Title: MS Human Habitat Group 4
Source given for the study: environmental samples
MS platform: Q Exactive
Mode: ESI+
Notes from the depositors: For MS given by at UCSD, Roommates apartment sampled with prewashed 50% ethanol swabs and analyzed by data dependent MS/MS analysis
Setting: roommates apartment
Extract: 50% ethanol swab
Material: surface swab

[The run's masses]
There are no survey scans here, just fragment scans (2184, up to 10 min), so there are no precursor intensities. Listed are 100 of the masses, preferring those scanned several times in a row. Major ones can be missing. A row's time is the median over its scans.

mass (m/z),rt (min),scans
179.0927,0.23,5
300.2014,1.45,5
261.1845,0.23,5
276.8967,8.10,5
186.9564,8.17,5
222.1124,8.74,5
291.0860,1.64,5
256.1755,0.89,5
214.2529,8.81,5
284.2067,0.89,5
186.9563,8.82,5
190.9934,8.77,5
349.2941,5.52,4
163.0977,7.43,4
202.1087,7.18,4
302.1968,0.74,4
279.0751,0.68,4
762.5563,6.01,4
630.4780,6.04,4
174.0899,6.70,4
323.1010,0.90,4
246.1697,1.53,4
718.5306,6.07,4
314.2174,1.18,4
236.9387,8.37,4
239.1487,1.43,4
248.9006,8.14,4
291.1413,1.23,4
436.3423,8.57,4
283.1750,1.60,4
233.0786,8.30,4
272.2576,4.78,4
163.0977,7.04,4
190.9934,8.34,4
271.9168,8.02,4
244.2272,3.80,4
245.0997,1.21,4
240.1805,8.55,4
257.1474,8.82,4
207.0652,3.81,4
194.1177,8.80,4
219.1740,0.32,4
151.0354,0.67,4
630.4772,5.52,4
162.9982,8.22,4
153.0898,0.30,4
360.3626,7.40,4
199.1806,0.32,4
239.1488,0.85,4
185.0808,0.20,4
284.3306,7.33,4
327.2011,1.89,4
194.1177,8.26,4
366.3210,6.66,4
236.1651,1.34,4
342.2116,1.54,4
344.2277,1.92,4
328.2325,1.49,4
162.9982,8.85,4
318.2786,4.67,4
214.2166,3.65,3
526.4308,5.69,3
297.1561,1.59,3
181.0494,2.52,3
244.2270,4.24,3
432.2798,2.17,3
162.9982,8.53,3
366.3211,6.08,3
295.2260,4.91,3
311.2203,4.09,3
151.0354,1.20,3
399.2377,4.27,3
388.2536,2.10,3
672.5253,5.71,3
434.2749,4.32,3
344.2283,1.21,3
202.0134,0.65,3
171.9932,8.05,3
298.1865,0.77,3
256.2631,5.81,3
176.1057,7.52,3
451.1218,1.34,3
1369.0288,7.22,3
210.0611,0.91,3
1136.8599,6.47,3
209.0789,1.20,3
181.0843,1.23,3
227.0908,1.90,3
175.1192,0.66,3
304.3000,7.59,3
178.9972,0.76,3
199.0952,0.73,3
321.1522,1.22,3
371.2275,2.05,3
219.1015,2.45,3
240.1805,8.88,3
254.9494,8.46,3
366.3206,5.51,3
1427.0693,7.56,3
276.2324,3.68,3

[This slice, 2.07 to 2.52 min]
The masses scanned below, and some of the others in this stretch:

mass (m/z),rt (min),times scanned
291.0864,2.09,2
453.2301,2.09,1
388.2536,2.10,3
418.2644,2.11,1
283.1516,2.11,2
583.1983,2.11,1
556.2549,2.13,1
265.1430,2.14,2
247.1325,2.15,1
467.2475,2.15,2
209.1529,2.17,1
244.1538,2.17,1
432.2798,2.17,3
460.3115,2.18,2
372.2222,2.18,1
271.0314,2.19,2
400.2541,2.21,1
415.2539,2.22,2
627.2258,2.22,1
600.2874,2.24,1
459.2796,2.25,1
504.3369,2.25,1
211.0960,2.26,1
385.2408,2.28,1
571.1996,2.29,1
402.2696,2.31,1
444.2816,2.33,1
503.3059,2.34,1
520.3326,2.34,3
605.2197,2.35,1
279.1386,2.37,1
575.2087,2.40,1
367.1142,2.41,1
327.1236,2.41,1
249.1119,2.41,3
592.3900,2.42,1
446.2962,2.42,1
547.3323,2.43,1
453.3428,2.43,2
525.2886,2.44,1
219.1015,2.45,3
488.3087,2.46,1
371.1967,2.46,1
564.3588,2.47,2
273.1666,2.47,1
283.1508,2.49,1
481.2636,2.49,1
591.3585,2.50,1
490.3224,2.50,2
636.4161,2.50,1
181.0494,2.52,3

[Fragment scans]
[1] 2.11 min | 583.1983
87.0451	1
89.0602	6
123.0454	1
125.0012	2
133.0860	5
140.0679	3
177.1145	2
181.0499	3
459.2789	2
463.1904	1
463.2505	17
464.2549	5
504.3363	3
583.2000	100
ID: Small ions: 89.0602 C4H9O2+. Commonly read as 89.0602 (polyethylene glycol unit), though other structures fit.

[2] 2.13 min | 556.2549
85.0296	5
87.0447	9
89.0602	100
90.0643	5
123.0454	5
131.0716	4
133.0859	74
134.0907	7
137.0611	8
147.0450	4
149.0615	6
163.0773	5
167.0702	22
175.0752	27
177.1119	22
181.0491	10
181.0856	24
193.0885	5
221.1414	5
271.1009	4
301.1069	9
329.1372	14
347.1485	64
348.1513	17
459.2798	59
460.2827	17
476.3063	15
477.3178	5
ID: Small ions: 89.0602 C4H9O2+, 87.0447 C4H7O2+. Commonly read as 89.0602 (polyethylene glycol unit), though other structures fit.

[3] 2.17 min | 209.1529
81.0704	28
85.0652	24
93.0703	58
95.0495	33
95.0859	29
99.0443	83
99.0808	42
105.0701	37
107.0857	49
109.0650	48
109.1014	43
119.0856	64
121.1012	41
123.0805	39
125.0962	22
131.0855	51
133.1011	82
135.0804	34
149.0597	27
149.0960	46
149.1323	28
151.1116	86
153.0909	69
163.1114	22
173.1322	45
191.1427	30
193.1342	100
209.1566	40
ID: The ion is C13H21O2+. Confidence 1.00.
Peak formulas, by exact mass: 191.1427 = C13H19O+ (loss of H2O); 173.1322 = C13H17+ (loss of 2 H2O); 163.1114 = C11H15O+ (loss of C2H6O); 153.0909 = C9H13O2+ (loss of C4H8); 151.1116 = C10H15O+ (loss of C3H6O); 149.1323 = C11H17+ (loss of C2H4O2); 149.0960 = C10H13O+ (loss of C3H8O); 135.0804 = C9H11O+ (loss of C4H10O); 131.0855 = C10H11+; 125.0962 = C8H13O+ (loss of C5H8O); 123.0805 = C8H11O+ (loss of C5H10O); 121.1012 = C9H13+ (loss of C4H8O2); 119.0856 = C9H11+ (loss of C4H10O2); 109.1014 = C8H13+ (loss of C5H8O2); 109.0650 = C7H9O+ (loss of C6H12O); 107.0857 = C8H11+ (loss of C5H10O2); 105.0701 = C8H9+ (loss of C5H12O2); 99.0808 = C6H11O+ (loss of C7H10O); 99.0443 = C5H7O2+ (loss of C8H14); 95.0859 = C7H11+ (loss of C6H10O2); 95.0495 = C6H7O+ (loss of C7H14O); 93.0703 = C7H9+ (loss of C6H12O2); 85.0652 = C5H9O+ (loss of C8H12O); 81.0704 = C6H9+ (loss of C7H12O2)

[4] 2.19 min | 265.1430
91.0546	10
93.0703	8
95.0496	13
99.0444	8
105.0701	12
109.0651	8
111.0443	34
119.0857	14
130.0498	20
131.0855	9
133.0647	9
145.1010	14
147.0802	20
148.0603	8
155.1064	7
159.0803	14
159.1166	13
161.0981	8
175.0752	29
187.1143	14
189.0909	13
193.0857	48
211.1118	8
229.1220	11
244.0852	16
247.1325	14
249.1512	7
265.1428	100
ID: The ion is C15H21O4+. Confidence 1.00.
Peak formulas, by exact mass: 265.1428 = precursor; 247.1325 = C15H19O3+ (loss of H2O); 229.1220 = C15H17O2+ (loss of 2 H2O); 211.1118 = C15H15O+ (loss of 3 H2O); 193.0857 = C11H13O3+ (loss of C4H8O); 189.0909 = C12H13O2+ (loss of C3H8O2); 175.0752 = C11H11O2+ (loss of C4H10O2); 159.1166 = C12H15+ (loss of C3H6O4); 159.0803 = C11H11O+ (loss of C4H10O3); 155.1064 = C9H15O2+ (loss of C6H6O2); 147.0802 = C10H11O+ (loss of C5H10O3); 145.1010 = C11H13+ (loss of C4H8O4); 133.0647 = C9H9O+ (loss of C6H12O3); 131.0855 = C10H11+ (loss of C5H10O4); 119.0857 = C9H11+ (loss of C6H10O4); 111.0443 = C6H7O2+ (loss of C9H14O2); 109.0651 = C7H9O+ (loss of C8H12O3); 105.0701 = C8H9+ (loss of C7H12O4); 99.0444 = C5H7O2+ (loss of C10H14O2); 95.0496 = C6H7O+ (loss of C9H14O3); 93.0703 = C7H9+ (loss of C8H12O4); 91.0546 = C7H7+ (loss of C8H14O4)

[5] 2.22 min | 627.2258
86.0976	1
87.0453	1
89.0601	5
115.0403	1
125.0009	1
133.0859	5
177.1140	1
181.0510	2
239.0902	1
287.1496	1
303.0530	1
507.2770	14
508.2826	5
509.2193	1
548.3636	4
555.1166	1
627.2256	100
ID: Small ions: 89.0601 C4H9O2+. Commonly read as 89.0601 (polyethylene glycol unit), though other structures fit.

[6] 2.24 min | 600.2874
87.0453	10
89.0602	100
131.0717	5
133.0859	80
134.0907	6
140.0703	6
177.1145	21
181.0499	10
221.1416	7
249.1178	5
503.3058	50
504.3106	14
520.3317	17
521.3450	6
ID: Ion formula probably C22H50NO15S+. Confidence 0.81.
Peak formulas, by exact mass: 503.3058 = C22H47O12+ (loss of H3NO3S); 181.0499 = C9H9O4+; 177.1145 = C11H15NO+•; 89.0602 = C4H9O2+

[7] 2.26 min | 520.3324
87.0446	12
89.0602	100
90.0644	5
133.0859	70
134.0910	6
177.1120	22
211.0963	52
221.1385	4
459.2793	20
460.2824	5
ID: Level 3: C22H46O12 | [M+NH4]+ | undecaethylene glycol or isomer | OCCOCCOCCOCCOCCOCCOCCOCCOCCOCCOCCO.
Peak formulas, by exact mass: 221.1385 = C10H21O5+; 177.1120 = C8H17O4+; 89.0602 = C4H9O2+; 87.0446 = C4H7O2+

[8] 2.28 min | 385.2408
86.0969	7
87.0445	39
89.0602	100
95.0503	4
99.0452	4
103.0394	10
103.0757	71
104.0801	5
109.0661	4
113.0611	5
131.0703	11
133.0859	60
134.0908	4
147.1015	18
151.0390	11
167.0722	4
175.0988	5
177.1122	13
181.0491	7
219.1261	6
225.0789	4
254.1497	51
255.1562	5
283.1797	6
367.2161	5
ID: Tentatively COCCOCCOCCOCCOCCOCCOCCOCCO (C17H36O9, [M+H]+). Confidence 0.56. Class: Organooxygen compounds. This scan alone may not settle the call.
Possible structures for C17H36O9 [M+H]+ (probability): 56% COCCOCCOCCOCCOCCOCCOCCOCCO; 44% none of these
Peak formulas, by exact mass: 181.0491 = C9H9O4+; 177.1122 = C8H17O4+; 151.0390 = C8H7O3+; 147.1015 = C7H15O3+; 131.0703 = C6H11O3+; 103.0757 = C5H11O2+; 103.0394 = C4H7O3+; 89.0602 = C4H9O2+; 87.0445 = C4H7O2+

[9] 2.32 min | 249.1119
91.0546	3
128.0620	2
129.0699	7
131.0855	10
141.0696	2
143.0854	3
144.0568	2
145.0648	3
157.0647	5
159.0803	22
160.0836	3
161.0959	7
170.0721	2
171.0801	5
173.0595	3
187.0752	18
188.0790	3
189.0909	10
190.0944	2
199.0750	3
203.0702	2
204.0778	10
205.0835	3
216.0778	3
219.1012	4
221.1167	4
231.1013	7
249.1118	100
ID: The ion is C14H17O4+. Possibly formed in the source. Confidence 1.00.
Peak formulas, by exact mass: 249.1118 = precursor; 231.1013 = C14H15O3+ (loss of H2O); 221.1167 = C13H17O3+ (loss of CO); 219.1012 = C13H15O3+ (loss of CH2O); 216.0778 = C13H12O3+•; 204.0778 = C12H12O3+•; 203.0702 = C12H11O3+ (loss of C2H6O); 199.0750 = C13H11O2+; 189.0909 = C12H13O2+ (loss of C2H4O2); 187.0752 = C12H11O2+ (loss of C2H6O2); 173.0595 = C11H9O2+ (loss of C3H8O2); 171.0801 = C12H11O+ (loss of C2H6O3); 170.0721 = C12H10O+•; 161.0959 = C11H13O+ (loss of C3H4O3); 159.0803 = C11H11O+ (loss of C3H6O3); 157.0647 = C11H9O+ (loss of C3H8O3); 145.0648 = C10H9O+ (loss of C4H8O3); 143.0854 = C11H11+ (loss of C3H6O4); 141.0696 = C11H9+ (loss of C3H8O4); 131.0855 = C10H11+ (loss of C4H6O4); 129.0699 = C10H9+ (loss of C4H8O4); 128.0620 = C10H8+•; 91.0546 = C7H7+ (loss of C7H10O4)

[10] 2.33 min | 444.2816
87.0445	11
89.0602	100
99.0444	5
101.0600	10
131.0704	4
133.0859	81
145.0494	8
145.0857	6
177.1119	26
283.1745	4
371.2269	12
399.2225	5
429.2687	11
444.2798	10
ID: C19H42NO10+; most likely C19H38O10 as [M+NH4]+. No structure assigned. Confidence 0.77.
Possible structures for C19H38O10 [M+NH4]+ (probability): 7% CCOC(=O)CCOCCOCCOCCOCCOCCOCCOCCO; 4% OCCOCCOCCOCCOCCOCCOCCOCCOCC1CO1; 89% none of these
Peak formulas, by exact mass: 444.2798 = precursor; 399.2225 = C17H35O10+ (loss of C2H7N); 371.2269 = C16H35O9+ (loss of C3H7NO); 283.1745 = C12H27O7+ (loss of C7H15NO3); 177.1119 = C8H17O4+; 145.0857 = C7H13O3+; 145.0494 = C6H9O4+; 131.0704 = C6H11O3+; 101.0600 = C5H9O2+; 99.0444 = C5H7O2+; 89.0602 = C4H9O2+; 87.0445 = C4H7O2+

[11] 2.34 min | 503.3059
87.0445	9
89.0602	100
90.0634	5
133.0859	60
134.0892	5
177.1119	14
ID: Appears at about the same time as scan 7, and the two masses fit one molecule, C22H46O12, as [M+NH4]+ there and [M+H]+ here. Neutral formula C22H46O12 ([M+H]+); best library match undecaethylene glycol, SMILES C(COCCOCCOCCOCCO)OCCOCCOCCOCCOCCOCCO.
Peak formulas, by exact mass: 177.1119 = C8H17O4+ (piece *CCOCCOCCOCCO); 89.0602 = C4H9O2+ (piece *CCOCCO); 87.0445 = C4H7O2+

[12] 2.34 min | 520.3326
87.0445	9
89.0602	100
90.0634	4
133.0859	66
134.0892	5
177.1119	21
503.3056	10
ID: Elutes with scan 11, and together they fit one molecule, C22H46O12, as [M+H]+ there and [M+NH4]+ here. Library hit: undecaethylene glycol; C22H46O12; [M+NH4]+; OCCOCCOCCOCCOCCOCCOCCOCCOCCOCCOCCO. Belongs to Organic oxygen compounds > Organooxygen compounds.
Peak formulas, by exact mass: 503.3056 = C22H47O12+ (loss of NH3); 177.1119 = C8H17O4+ (piece *CCOCCOCCOCCO); 89.0602 = C4H9O2+ (piece *CCOCCO); 87.0445 = C4H7O2+

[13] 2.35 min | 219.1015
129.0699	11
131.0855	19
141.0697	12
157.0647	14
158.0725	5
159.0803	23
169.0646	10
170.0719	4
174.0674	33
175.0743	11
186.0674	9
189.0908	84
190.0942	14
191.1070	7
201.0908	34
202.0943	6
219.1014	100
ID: The ion is C13H15O3+. Possibly formed in the source. Confidence 1.00.
Peak formulas, by exact mass: 219.1014 = precursor; 201.0908 = C13H13O2+ (loss of H2O); 191.1070 = C12H15O2+ (loss of CO); 189.0908 = C12H13O2+ (loss of CH2O); 186.0674 = C12H10O2+•; 175.0743 = C11H11O2+ (loss of C2H4O); 174.0674 = C11H10O2+•; 169.0646 = C12H9O+; 159.0803 = C11H11O+ (loss of C2H4O2); 157.0647 = C11H9O+ (loss of C2H6O2); 141.0697 = C11H9+ (loss of C2H6O3); 131.0855 = C10H11+ (loss of C3H4O3); 129.0699 = C10H9+ (loss of C3H6O3)

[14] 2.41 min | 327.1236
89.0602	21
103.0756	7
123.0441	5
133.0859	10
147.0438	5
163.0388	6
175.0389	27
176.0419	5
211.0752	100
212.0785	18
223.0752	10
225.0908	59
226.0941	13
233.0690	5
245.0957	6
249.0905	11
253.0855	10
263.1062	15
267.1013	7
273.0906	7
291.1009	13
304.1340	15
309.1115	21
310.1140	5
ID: C19H19O5+; most likely C19H18O5 as [M+H]+. No structure assigned. Confidence 0.88.
Possible structures for C19H18O5 [M+H]+ (probability): 11% O=C1CCc2ccc(O)c(c2)-c2cc(ccc2O)CCC(=O)C1O; 89% none of these
Peak formulas, by exact mass: 309.1115 = C19H17O4+ (loss of H2O); 291.1009 = C19H15O3+ (loss of 2 H2O); 273.0906 = C19H13O2+ (loss of 3 H2O); 267.1013 = C17H15O3+ (loss of C2H4O2); 263.1062 = C18H15O2+ (loss of CH2O2 + H2O); 253.0855 = C16H13O3+ (loss of C3H6O2); 249.0905 = C17H13O2+ (loss of C2H6O3); 245.0957 = C18H13O+; 225.0908 = C15H13O2+ (loss of C4H6O3); 223.0752 = C15H11O2+ (loss of C4H8O3); 211.0752 = C14H11O2+ (loss of C5H8O3); 175.0389 = C10H7O3+ (loss of C9H12O2); 163.0388 = C9H7O3+ (loss of C10H12O2); 147.0438 = C9H7O2+ (loss of C10H12O3); 123.0441 = C7H7O2+; 103.0756 = C5H11O2+

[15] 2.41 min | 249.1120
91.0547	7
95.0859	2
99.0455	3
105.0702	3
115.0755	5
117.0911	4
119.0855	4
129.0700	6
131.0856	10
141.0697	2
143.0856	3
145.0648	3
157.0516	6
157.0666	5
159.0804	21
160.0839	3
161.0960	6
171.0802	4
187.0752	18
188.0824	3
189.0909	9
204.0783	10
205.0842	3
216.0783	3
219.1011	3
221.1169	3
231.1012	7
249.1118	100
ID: The ion is C14H17O4+. Possibly formed in the source. Confidence 1.00.
Peak formulas, by exact mass: 249.1118 = precursor; 231.1012 = C14H15O3+ (loss of H2O); 221.1169 = C13H17O3+ (loss of CO); 219.1011 = C13H15O3+ (loss of CH2O); 216.0783 = C13H12O3+•; 204.0783 = C12H12O3+•; 189.0909 = C12H13O2+ (loss of C2H4O2); 188.0824 = C12H12O2+•; 187.0752 = C12H11O2+ (loss of C2H6O2); 171.0802 = C12H11O+ (loss of C2H6O3); 161.0960 = C11H13O+ (loss of C3H4O3); 159.0804 = C11H11O+ (loss of C3H6O3); 145.0648 = C10H9O+ (loss of C4H8O3); 143.0856 = C11H11+ (loss of C3H6O4); 141.0697 = C11H9+ (loss of C3H8O4); 131.0856 = C10H11+ (loss of C4H6O4); 129.0700 = C10H9+ (loss of C4H8O4); 119.0855 = C9H11+ (loss of C5H6O4); 117.0911 = C6H13O2+ (loss of C8H4O2); 115.0755 = C6H11O2+ (loss of C8H6O2); 105.0702 = C8H9+ (loss of C6H8O4); 95.0859 = C7H11+ (loss of C7H6O4); 91.0547 = C7H7+ (loss of C7H10O4)

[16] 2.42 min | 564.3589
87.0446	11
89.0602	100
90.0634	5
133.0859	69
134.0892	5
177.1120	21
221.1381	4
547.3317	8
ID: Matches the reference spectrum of dodecaethylene glycol. Formula C24H50O13, ion [M+NH4]+, structure OCCOCCOCCOCCOCCOCCOCCOCCOCCOCCOCCOCCO. Isomers are not excluded.
Peak formulas, by exact mass: 547.3317 = C24H51O13+ (loss of NH3); 221.1381 = C10H21O5+ (piece *CCOCCOCCOCCOCCO); 177.1120 = C8H17O4+ (piece *CCOCCOCCOCCO); 89.0602 = C4H9O2+ (piece *CCOCCO); 87.0446 = C4H7O2+

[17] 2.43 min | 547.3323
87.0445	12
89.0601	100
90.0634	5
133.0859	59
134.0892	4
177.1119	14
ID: Elutes with scan 16, and together they fit one molecule, C24H50O13, as [M+NH4]+ there and [M+H]+ here. [M+H]+ of C24H50O13, probably dodecaethylene glycol, OCCOCCOCCOCCOCCOCCOCCOCCOCCOCCOCCOCCO. Confidence 0.84.
Possible structures for C24H50O13 [M+H]+ (probability): 84% dodecaethylene glycol, OCCOCCOCCOCCOCCOCCOCCOCCOCCOCCOCCOCCO; 16% none of these
Peak formulas, by exact mass: 177.1119 = C8H17O4+ (piece *CCOCCOCCOCCO); 89.0601 = C4H9O2+ (piece *CCOCCO); 87.0445 = C4H7O2+

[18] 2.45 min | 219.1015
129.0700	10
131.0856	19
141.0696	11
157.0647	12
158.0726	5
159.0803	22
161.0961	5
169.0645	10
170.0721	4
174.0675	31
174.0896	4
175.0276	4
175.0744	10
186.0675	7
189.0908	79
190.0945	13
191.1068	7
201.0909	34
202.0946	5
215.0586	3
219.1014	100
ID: The ion is C13H15O3+. Confidence 1.00.
Peak formulas, by exact mass: 219.1014 = precursor; 201.0909 = C13H13O2+ (loss of H2O); 191.1068 = C12H15O2+ (loss of CO); 189.0908 = C12H13O2+ (loss of CH2O); 175.0744 = C11H11O2+ (loss of C2H4O); 174.0675 = C11H10O2+•; 169.0645 = C12H9O+; 161.0961 = C11H13O+ (loss of C2H2O2); 159.0803 = C11H11O+ (loss of C2H4O2); 157.0647 = C11H9O+ (loss of C2H6O2); 141.0696 = C11H9+ (loss of C2H6O3); 131.0856 = C10H11+ (loss of C3H4O3); 129.0700 = C10H9+ (loss of C3H6O3)

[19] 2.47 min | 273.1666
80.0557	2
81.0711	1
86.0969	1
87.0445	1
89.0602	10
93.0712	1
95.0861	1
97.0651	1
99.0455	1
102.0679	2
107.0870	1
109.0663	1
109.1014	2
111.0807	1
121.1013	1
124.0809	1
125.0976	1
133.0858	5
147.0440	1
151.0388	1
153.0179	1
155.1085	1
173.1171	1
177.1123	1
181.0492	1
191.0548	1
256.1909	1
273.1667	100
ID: Small ions: 121.1013 C9H13+, 109.1014 C8H13+, 95.0861 C7H11+, 89.0602 C4H9O2+. Commonly read as 89.0602 (polyethylene glycol unit), though other structures fit.

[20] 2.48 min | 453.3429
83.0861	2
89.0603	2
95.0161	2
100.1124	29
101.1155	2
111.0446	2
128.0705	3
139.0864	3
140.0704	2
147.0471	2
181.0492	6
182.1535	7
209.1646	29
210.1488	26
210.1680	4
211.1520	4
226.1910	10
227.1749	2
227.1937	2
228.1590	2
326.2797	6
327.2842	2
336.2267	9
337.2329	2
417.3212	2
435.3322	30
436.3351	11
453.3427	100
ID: The ion is C24H45N4O4+. Confidence 1.00. Class: Lactams.
Peak formulas, by exact mass: 453.3427 = precursor; 435.3322 = C24H43N4O3+ (loss of H2O); 417.3212 = C24H41N4O2+ (loss of 2 H2O); 336.2267 = C18H30N3O3+ (loss of C6H15NO); 326.2797 = C18H36N3O2+ (loss of C6H9NO2); 228.1590 = C12H22NO3+; 227.1749 = C12H23N2O2+; 226.1910 = C12H24N3O+; 210.1488 = C12H20NO2+; 209.1646 = C12H21N2O+; 182.1535 = C11H20NO+; 181.0492 = C9H9O4+; 140.0704 = C7H10NO2+; 139.0864 = C7H11N2O+; 128.0705 = C6H10NO2+; 111.0446 = C6H7O2+; 100.1124 = C6H14N+; 83.0861 = C6H11+

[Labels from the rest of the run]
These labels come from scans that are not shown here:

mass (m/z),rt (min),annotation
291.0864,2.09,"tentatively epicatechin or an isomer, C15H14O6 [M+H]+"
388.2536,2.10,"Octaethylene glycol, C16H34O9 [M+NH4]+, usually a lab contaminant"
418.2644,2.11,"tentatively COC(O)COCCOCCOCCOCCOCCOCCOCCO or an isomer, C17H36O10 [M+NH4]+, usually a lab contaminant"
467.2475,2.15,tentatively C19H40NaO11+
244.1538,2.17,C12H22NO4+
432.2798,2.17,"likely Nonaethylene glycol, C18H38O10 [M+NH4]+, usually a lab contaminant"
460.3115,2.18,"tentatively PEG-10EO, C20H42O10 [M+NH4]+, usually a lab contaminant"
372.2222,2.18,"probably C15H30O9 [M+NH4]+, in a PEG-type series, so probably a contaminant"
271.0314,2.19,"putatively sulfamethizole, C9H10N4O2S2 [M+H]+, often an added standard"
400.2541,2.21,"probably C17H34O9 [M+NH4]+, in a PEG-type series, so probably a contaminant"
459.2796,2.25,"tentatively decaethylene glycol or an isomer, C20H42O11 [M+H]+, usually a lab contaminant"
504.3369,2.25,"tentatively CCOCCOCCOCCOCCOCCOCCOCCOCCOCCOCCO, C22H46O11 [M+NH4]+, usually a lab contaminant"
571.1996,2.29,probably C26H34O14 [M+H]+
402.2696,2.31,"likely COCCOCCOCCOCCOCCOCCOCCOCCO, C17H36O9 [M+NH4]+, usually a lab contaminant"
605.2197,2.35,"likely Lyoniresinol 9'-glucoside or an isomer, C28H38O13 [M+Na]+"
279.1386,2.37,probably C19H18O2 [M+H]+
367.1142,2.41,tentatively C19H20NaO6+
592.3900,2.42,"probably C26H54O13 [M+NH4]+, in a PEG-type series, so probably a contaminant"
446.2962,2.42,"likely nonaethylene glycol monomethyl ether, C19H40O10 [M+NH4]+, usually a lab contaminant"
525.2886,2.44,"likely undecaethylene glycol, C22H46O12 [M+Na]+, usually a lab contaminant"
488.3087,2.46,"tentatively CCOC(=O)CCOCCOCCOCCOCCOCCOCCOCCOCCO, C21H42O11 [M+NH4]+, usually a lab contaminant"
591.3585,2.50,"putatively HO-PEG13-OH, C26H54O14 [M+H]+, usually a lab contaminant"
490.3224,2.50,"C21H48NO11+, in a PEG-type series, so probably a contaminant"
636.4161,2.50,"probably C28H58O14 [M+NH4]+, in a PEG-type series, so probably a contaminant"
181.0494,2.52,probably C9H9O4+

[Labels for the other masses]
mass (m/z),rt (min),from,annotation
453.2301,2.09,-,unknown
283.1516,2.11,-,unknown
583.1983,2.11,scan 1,unknown
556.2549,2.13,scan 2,unknown
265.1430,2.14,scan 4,C15H21O4+
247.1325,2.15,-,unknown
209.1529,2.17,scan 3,C13H21O2+
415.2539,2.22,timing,"probably [M+H]+ of the molecule that gives 432.2798 (likely Nonaethylene glycol), usually a lab contaminant"
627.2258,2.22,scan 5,unknown
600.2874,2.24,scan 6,tentatively C22H50NO15S+
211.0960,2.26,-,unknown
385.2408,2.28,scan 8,"tentatively COCCOCCOCCOCCOCCOCCOCCOCCO, C17H36O9 [M+H]+, usually a lab contaminant"
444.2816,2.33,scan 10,"probably C19H38O10 [M+NH4]+, in a PEG-type series, so probably a contaminant"
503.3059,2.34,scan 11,"putatively undecaethylene glycol, C22H46O12 [M+H]+, usually a lab contaminant"
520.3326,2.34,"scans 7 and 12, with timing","probably [M+NH4]+ of the molecule that gives 503.3059 (putatively undecaethylene glycol), usually a lab contaminant"
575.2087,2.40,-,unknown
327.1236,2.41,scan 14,probably C19H18O5 [M+H]+
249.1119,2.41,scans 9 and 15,C14H17O4+
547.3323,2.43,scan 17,"likely dodecaethylene glycol, C24H50O13 [M+H]+, usually a lab contaminant"
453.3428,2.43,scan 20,C24H45N4O4+
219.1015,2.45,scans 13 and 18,C13H15O3+
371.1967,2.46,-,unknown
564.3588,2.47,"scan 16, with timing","probably [M+NH4]+ of the molecule that gives 547.3323 (likely dodecaethylene glycol), usually a lab contaminant"
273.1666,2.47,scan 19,unknown
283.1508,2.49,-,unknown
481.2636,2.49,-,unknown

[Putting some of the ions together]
- At 2.17 min, 2 masses probably come from one molecule, likely Nonaethylene glycol (C18H38O10), usually a lab contaminant: 432.2798 [M+NH4]+ and 415.2539 [M+H]+.
- At 2.34 min, 2 masses probably come from one molecule, putatively undecaethylene glycol (C22H46O12), usually a lab contaminant: 503.3059 [M+H]+ and 520.3326 [M+NH4]+.
- At 2.43 min, 2 masses probably come from one molecule, likely dodecaethylene glycol (C24H50O13), usually a lab contaminant: 547.3323 [M+H]+ and 564.3588 [M+NH4]+.